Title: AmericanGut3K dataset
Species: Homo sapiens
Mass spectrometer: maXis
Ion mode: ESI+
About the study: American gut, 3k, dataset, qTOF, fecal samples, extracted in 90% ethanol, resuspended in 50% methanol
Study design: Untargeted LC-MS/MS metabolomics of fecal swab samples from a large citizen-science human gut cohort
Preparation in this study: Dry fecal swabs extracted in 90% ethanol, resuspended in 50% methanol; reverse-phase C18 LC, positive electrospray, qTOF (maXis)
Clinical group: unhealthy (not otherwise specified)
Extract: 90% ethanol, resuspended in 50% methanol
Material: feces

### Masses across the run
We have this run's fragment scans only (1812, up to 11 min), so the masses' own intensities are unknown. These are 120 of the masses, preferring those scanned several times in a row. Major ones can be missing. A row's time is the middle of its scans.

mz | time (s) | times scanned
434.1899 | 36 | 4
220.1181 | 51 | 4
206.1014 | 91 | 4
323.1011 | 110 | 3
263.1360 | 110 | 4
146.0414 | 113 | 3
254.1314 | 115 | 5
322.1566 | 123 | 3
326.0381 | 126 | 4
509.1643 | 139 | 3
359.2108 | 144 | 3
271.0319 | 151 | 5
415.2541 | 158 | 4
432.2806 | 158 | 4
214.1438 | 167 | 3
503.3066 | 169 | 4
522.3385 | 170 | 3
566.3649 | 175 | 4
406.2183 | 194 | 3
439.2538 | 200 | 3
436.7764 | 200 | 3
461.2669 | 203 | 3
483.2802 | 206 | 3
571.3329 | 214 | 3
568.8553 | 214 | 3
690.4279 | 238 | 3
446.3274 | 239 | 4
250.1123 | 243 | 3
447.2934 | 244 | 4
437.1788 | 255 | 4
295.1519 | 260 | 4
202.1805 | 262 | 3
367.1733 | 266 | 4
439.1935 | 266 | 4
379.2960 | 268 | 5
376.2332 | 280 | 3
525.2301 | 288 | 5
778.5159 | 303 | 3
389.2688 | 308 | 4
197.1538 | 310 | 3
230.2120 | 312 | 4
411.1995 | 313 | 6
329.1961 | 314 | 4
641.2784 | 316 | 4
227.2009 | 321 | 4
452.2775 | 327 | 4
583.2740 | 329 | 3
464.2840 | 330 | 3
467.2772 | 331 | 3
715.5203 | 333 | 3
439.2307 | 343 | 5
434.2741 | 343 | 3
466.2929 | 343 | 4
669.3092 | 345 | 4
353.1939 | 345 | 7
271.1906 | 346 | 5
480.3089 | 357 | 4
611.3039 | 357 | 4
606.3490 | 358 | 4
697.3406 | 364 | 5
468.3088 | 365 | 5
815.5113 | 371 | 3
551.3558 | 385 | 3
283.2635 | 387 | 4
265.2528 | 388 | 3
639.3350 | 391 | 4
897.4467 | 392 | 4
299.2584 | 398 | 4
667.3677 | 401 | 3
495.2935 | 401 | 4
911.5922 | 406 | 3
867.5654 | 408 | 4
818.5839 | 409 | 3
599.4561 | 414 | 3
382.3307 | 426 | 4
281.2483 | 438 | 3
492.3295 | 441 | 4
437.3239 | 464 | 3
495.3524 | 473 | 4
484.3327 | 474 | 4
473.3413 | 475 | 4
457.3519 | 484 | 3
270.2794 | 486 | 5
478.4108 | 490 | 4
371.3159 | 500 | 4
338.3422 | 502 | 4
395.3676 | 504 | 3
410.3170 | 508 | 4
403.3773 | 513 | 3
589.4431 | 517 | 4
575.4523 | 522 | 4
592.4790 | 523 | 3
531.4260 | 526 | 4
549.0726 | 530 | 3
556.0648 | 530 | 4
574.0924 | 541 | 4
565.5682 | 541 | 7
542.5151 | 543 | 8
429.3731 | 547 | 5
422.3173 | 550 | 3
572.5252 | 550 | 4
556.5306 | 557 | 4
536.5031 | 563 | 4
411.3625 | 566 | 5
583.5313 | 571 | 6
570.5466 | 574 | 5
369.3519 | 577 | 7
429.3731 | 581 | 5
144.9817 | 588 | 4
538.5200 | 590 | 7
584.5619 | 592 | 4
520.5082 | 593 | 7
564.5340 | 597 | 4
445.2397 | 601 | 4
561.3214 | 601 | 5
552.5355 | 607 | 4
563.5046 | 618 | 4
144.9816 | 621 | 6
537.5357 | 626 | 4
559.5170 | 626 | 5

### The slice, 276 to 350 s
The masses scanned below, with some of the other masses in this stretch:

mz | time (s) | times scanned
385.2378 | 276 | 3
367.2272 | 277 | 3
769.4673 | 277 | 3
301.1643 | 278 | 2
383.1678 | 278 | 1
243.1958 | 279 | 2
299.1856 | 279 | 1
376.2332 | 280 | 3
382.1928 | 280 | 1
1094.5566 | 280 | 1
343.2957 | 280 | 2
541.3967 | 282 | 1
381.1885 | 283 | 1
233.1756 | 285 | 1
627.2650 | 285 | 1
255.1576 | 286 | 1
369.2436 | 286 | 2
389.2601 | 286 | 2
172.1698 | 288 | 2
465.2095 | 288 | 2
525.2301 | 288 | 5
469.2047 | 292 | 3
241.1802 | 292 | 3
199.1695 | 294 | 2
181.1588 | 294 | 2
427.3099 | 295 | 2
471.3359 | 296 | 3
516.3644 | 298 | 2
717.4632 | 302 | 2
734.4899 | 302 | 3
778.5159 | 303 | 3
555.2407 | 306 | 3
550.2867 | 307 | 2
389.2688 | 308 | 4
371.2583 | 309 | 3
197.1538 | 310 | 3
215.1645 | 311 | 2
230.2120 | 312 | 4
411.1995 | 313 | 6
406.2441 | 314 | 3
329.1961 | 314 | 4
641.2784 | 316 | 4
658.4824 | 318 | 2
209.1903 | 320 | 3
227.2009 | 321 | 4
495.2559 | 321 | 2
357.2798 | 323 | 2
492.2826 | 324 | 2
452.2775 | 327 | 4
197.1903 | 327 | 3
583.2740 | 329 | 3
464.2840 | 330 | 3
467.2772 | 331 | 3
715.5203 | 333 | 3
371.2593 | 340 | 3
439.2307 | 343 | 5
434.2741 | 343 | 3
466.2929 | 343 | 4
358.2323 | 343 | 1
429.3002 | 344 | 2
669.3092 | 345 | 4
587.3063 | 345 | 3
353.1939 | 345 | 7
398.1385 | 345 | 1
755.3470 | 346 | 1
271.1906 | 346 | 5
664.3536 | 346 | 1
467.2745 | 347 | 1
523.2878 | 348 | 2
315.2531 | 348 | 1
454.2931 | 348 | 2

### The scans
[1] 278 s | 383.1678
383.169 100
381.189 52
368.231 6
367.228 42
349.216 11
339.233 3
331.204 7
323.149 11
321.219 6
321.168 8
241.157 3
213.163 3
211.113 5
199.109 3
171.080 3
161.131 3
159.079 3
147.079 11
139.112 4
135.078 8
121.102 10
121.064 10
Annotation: C17H28NaO8+; most likely C17H28O8 as [M+Na]+. No structure assigned.

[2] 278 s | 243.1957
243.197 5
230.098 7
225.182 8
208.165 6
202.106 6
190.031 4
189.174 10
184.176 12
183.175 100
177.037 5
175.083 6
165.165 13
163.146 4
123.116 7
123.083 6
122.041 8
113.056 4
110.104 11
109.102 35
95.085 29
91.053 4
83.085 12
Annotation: Ion formula C14H27O3+; adduct and structure open. A better scan would help confirm this.

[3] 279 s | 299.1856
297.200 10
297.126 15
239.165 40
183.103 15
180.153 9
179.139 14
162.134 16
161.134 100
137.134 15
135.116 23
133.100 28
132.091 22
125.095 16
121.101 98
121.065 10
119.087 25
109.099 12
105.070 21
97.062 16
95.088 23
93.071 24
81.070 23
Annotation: Ion formula C16H27O5+; adduct and structure open. A better scan would help confirm this.

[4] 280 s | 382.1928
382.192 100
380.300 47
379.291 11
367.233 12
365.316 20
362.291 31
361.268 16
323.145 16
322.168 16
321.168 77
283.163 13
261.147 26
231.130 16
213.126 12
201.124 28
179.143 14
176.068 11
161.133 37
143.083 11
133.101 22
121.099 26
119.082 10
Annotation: Ion formula probably C22H25FN3O2+. A better scan would help confirm this.

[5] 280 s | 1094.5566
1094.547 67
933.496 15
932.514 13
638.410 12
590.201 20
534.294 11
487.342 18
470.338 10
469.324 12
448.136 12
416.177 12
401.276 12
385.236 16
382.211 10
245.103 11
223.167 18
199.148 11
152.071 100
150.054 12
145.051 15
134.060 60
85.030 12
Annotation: Ion formula probably C55H84NO21+. The call may need more than this one scan. (p = 0.53).
Peak assignments:
  134.060 = C8H8NO+
  150.054 = C8H8NO2+
  152.071 = C8H10NO2+
  199.148 = C15H19+
  385.236 = C24H33O4+
  448.136 = C22H24O10+•
  470.338 = C30H46O4+•
  487.342 = C30H47O5+
  638.410 = C31H60NO12+
  932.514 = C53H74NO13+
  933.496 = C53H73O14+
  1094.547 = C55H84NO21+ (precursor)
Candidates for C55H83NO21 [M+H]+, with the chance of each:
  0.25 avenacin A-1, CNc1ccccc1C(=O)OC1CC2(C)C(O)CC3(C)C4(C)CCC5C(C)(CO)C(OC6OCC(OC7OC(CO)C(O)C(O)C7O)C(O)C6OC6OC(CO)C(O)C(O)C6O)CCC5(C)C4CC4OC43C2CC1(C)C=O
  0.05 CNc1ccccc1C(=O)OC1CC2(C)CCC3(C)C4(C)CCC5C(C)(CO)C(OC6OCC(OC7OC(CO)C(O)C(O)C7O)C(O)C6OC6OC(CO)C(O)C(O)C6O)CCC5(C)C4CC4OC43C2(O)CC1(C)C=O
  0.04 CNc1ccc(C(=O)OC2CC3(C)CCC4(C)C5(C)CCC6C(C)(CO)C(OC7OCC(OC8OC(CO)C(O)C(O)C8O)C(O)C7OC7OC(CO)C(O)C(O)C7O)CCC6(C)C5CC5OC54C3(O)CC2(C)C=O)cc1
  0.66 none of these

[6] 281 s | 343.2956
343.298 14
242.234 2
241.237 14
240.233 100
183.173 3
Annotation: Ion formula C19H39N2O3+; adduct and structure open. (p = 0.94). Likely class: Carboxylic acids and derivatives. A better scan would help confirm this.
Peak assignments:
  240.233 = C15H30NO+
  343.298 = C19H39N2O3+ (precursor)

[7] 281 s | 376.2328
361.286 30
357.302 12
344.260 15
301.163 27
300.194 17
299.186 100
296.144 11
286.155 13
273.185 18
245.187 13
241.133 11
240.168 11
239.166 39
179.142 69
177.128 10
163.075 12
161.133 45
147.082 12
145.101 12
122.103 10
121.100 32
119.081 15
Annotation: Ion formula probably C18H34NO7+.

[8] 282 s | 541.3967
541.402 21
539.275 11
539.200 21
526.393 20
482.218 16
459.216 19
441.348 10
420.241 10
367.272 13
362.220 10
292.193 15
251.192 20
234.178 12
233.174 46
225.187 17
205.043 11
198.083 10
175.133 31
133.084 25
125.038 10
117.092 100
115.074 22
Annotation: Ion formula C27H57O10+; adduct and structure open. A better scan would help confirm this.

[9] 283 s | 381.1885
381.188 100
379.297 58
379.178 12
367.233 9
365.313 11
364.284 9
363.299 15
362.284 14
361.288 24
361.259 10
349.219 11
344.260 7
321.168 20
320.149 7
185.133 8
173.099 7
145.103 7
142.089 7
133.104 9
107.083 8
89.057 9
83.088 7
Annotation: Ion formula probably C18H30NaO7+. A better scan would help confirm this. Some main peaks are unassigned, so the spectrum may be mixed.

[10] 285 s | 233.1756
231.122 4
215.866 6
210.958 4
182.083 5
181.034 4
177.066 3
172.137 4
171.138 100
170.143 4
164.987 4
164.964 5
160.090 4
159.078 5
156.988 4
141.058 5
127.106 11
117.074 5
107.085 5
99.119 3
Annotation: Ion formula probably C12H25O4+. A better scan would help confirm this. (p = 0.79).
Peak assignments:
  107.085 = C8H11+
  171.138 = C10H19O2+ (loss of C2H6O2)

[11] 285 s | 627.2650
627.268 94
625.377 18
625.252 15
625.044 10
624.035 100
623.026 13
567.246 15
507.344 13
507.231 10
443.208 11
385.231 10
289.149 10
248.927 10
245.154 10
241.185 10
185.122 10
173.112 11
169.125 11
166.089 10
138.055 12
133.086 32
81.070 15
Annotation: Small ions: 138.055 C7H8NO2+, 133.086 C6H13O3+, 81.070 C6H9+. Often a marker: 133.086 (polyethylene glycol unit); isomers are possible. No formula scored well. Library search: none.

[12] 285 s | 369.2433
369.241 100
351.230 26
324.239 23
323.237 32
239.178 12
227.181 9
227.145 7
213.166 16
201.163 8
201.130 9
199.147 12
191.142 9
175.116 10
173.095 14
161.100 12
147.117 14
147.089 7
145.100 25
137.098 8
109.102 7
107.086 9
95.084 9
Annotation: Ion formula probably C24H33O3+.

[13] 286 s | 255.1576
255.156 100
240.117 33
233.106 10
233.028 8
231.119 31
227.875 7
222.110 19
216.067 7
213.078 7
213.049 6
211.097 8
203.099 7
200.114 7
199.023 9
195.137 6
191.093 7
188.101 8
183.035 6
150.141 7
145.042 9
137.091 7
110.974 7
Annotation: Ion formula probably C12H24NaO4+. A better scan would help confirm this.

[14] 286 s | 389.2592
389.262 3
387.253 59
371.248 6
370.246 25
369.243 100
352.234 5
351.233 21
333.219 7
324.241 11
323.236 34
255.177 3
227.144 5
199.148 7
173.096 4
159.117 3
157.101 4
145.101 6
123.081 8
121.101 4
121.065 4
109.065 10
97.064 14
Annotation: Small ions: 145.101 C11H13+, 123.081 C8H11O+, 109.065 C7H9O+, 97.064 C6H9O+. No formula scored well. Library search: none.

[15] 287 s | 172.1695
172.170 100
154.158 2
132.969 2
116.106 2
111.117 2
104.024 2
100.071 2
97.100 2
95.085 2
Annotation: C10H22NO+; most likely C10H21NO as [M+H]+. No structure assigned. (p = 0.87).
Peak assignments:
  95.085 = C7H11+
  111.117 = C8H15+ (loss of C2H7NO)
  116.106 = C6H14NO+ (loss of C4H8)
  154.158 = C10H20N+ (loss of H2O)
  172.170 = C10H22NO+ (precursor)

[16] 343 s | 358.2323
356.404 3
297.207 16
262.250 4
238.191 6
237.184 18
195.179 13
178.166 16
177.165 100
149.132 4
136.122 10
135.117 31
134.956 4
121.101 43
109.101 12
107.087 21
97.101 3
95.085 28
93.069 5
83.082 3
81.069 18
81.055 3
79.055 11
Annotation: Small ions: 135.117 C10H15+, 121.101 C9H13+, 109.101 C8H13+, 95.085 C7H11+, 81.069 C6H9+. No formula scored well. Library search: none.

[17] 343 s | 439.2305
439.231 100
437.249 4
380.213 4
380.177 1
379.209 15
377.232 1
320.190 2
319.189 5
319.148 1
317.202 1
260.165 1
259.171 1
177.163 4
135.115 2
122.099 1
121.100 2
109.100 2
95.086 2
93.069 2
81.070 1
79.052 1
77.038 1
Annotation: Ion formula C21H36NaO8+; adduct and structure open. A better scan would help confirm this. (p = 0.92).
Peak assignments:
  77.038 = C6H5+
  81.070 = C6H9+
  95.086 = C7H11+
  109.100 = C8H13+
  177.163 = C13H21+
  319.189 = C19H27O4+
  379.209 = C19H32NaO6+ (loss of C2H4O2)
  439.231 = C21H36NaO8+ (precursor)

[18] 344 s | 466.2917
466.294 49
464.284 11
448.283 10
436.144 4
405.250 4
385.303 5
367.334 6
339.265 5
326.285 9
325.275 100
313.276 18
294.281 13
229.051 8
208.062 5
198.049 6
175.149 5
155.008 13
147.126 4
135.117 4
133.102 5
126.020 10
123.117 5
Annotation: Ion formula probably C22H45NO7P+.

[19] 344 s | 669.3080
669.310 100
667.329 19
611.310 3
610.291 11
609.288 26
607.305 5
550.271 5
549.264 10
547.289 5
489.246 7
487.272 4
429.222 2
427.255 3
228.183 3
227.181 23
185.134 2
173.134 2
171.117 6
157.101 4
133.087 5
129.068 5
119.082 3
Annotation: Ion formula probably C31H50NaO14+. A better scan would help confirm this.

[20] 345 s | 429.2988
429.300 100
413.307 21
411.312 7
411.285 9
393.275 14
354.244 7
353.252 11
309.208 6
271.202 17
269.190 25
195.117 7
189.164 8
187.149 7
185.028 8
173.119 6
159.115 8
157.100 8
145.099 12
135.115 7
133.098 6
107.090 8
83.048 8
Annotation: Ion formula C27H41O4+; adduct and structure open. A better scan would help confirm this.

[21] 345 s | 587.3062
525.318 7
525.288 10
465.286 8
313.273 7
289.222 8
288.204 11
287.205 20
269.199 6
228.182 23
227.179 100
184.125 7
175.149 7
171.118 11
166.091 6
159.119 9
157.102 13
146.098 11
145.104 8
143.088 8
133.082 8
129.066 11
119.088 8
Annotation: Ion formula probably C29H47O12+. A better scan would help confirm this. (p = 0.79).
Peak assignments:
  157.102 = C12H13+
  227.179 = C17H23+
  313.273 = C19H37O3+

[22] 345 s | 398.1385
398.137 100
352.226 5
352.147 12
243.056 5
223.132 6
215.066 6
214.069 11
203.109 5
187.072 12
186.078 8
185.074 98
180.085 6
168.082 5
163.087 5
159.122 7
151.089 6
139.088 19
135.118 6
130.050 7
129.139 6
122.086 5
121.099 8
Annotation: Small ions: 130.050 C5H8NO3+, 129.139 C7H17N2+. No formula scored well. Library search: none.

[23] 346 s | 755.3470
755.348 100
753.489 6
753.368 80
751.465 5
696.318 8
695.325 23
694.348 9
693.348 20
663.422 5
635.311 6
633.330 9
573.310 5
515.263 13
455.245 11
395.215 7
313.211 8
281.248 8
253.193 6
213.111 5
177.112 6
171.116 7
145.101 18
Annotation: Ion formula probably C35H56NaO16+. Another ion of the same compound would help confirm this.

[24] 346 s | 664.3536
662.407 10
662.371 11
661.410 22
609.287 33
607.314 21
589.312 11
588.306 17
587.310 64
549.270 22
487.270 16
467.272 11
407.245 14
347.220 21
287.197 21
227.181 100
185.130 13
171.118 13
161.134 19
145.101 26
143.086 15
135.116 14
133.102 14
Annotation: Ion formula probably C31H54NO14+. Another ion of the same compound would help confirm this.

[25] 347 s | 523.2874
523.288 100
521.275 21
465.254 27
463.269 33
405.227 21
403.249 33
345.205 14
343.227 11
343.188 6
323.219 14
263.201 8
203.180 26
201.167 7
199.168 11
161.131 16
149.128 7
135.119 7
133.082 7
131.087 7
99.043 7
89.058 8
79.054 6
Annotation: Ion formula probably C26H44NaO9+.

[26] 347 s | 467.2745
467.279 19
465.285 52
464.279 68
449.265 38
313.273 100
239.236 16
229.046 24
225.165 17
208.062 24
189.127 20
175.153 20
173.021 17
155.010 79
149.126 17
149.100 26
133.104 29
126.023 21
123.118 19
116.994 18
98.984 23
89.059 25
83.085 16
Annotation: Small ions: 83.085 C6H11+. No formula scored well. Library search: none.

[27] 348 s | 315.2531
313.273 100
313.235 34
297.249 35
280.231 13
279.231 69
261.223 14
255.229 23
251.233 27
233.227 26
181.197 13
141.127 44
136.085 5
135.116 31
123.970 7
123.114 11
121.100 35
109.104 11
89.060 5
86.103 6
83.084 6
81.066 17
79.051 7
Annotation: Ion formula C18H35O4+; adduct and structure open. A better scan would help confirm this.

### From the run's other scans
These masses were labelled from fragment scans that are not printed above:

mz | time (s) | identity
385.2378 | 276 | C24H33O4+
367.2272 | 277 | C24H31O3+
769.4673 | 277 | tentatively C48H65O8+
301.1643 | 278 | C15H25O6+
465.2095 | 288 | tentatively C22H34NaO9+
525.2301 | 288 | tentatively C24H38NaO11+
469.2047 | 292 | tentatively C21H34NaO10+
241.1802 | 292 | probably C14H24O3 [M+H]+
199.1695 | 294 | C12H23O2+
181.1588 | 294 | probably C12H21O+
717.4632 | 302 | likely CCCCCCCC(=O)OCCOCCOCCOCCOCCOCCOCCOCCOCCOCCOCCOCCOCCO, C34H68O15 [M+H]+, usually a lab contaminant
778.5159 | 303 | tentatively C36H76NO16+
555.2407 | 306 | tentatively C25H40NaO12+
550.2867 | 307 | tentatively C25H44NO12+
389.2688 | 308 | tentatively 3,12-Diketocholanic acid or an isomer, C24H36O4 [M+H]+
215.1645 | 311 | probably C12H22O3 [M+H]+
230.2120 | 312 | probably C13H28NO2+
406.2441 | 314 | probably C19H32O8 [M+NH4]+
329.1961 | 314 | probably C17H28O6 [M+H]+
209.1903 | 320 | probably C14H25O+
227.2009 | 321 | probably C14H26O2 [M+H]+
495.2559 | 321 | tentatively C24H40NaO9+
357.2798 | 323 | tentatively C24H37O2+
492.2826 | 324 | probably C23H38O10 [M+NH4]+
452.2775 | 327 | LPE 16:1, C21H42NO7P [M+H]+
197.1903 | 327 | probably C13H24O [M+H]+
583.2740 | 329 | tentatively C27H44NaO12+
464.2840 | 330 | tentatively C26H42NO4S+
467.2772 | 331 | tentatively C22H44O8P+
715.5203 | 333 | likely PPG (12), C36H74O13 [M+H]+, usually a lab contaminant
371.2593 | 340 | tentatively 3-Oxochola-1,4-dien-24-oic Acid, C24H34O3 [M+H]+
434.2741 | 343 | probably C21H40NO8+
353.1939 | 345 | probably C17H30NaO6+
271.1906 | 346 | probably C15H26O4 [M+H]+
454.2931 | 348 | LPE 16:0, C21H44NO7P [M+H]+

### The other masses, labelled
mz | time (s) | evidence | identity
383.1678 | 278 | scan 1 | probably C17H28O8 [M+Na]+
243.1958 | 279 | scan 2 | probably C14H27O3+
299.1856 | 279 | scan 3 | probably C16H27O5+
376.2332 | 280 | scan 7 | tentatively C18H34NO7+
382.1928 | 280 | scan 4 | tentatively C22H25FN3O2+
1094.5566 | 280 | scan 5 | tentatively C55H84NO21+
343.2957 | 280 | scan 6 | probably C19H39N2O3+
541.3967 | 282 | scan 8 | probably C27H57O10+
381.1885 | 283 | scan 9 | tentatively C18H30NaO7+ (the spectrum may be mixed)
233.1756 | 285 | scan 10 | tentatively C12H25O4+
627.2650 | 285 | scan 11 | no label
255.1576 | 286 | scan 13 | tentatively C12H24NaO4+
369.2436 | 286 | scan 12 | tentatively C24H33O3+
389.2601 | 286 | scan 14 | no label
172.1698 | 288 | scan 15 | probably C10H21NO [M+H]+
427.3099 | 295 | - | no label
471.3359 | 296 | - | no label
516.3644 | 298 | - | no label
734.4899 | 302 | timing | probably [M+NH4]+ of the molecule that gives 717.4632 (C34H68O15), usually a lab contaminant
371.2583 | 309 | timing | probably [M+H-H2O]+ of the molecule that gives 389.2688 (tentatively 3,12-Diketocholanic acid or an isomer)
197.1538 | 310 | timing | probably [M+H-H2O]+ of the molecule that gives 215.1645 (C12H22O3)
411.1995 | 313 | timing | probably [M+Na]+ of the molecule that gives 406.2441 (C19H32O8)
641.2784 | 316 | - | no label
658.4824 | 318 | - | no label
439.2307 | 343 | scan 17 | probably C21H36NaO8+
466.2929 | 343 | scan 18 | tentatively C22H45NO7P+
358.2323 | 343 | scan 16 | no label
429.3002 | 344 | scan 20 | probably C27H41O4+
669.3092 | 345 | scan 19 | tentatively C31H50NaO14+
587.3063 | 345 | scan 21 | tentatively C29H47O12+
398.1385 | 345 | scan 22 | no label
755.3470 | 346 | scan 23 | tentatively C35H56NaO16+
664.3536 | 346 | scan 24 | tentatively C31H54NO14+
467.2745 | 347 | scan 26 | no label
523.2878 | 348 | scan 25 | tentatively C26H44NaO9+
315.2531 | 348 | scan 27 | probably C18H35O4+

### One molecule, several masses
- At 302 s, 2 masses probably come from one molecule, likely CCCCCCCC(=O)OCCOCCOCCOCCOCCOCCOCCOCCOCCOCCOCCOCCOCCO (C34H68O15), usually a lab contaminant: 717.4632 [M+H]+ and 734.4899 [M+NH4]+.
- At 308 s, 2 masses probably come from one molecule, tentatively 3,12-Diketocholanic acid or an isomer (C24H36O4): 389.2688 [M+H]+ and 371.2583 [M+H-H2O]+.
- At 311 s, 2 masses probably come from one molecule, C12H22O3: 215.1645 [M+H]+ and 197.1538 [M+H-H2O]+.
- At 314 s, 2 masses probably come from one molecule, C19H32O8: 406.2441 [M+NH4]+ and 411.1995 [M+Na]+.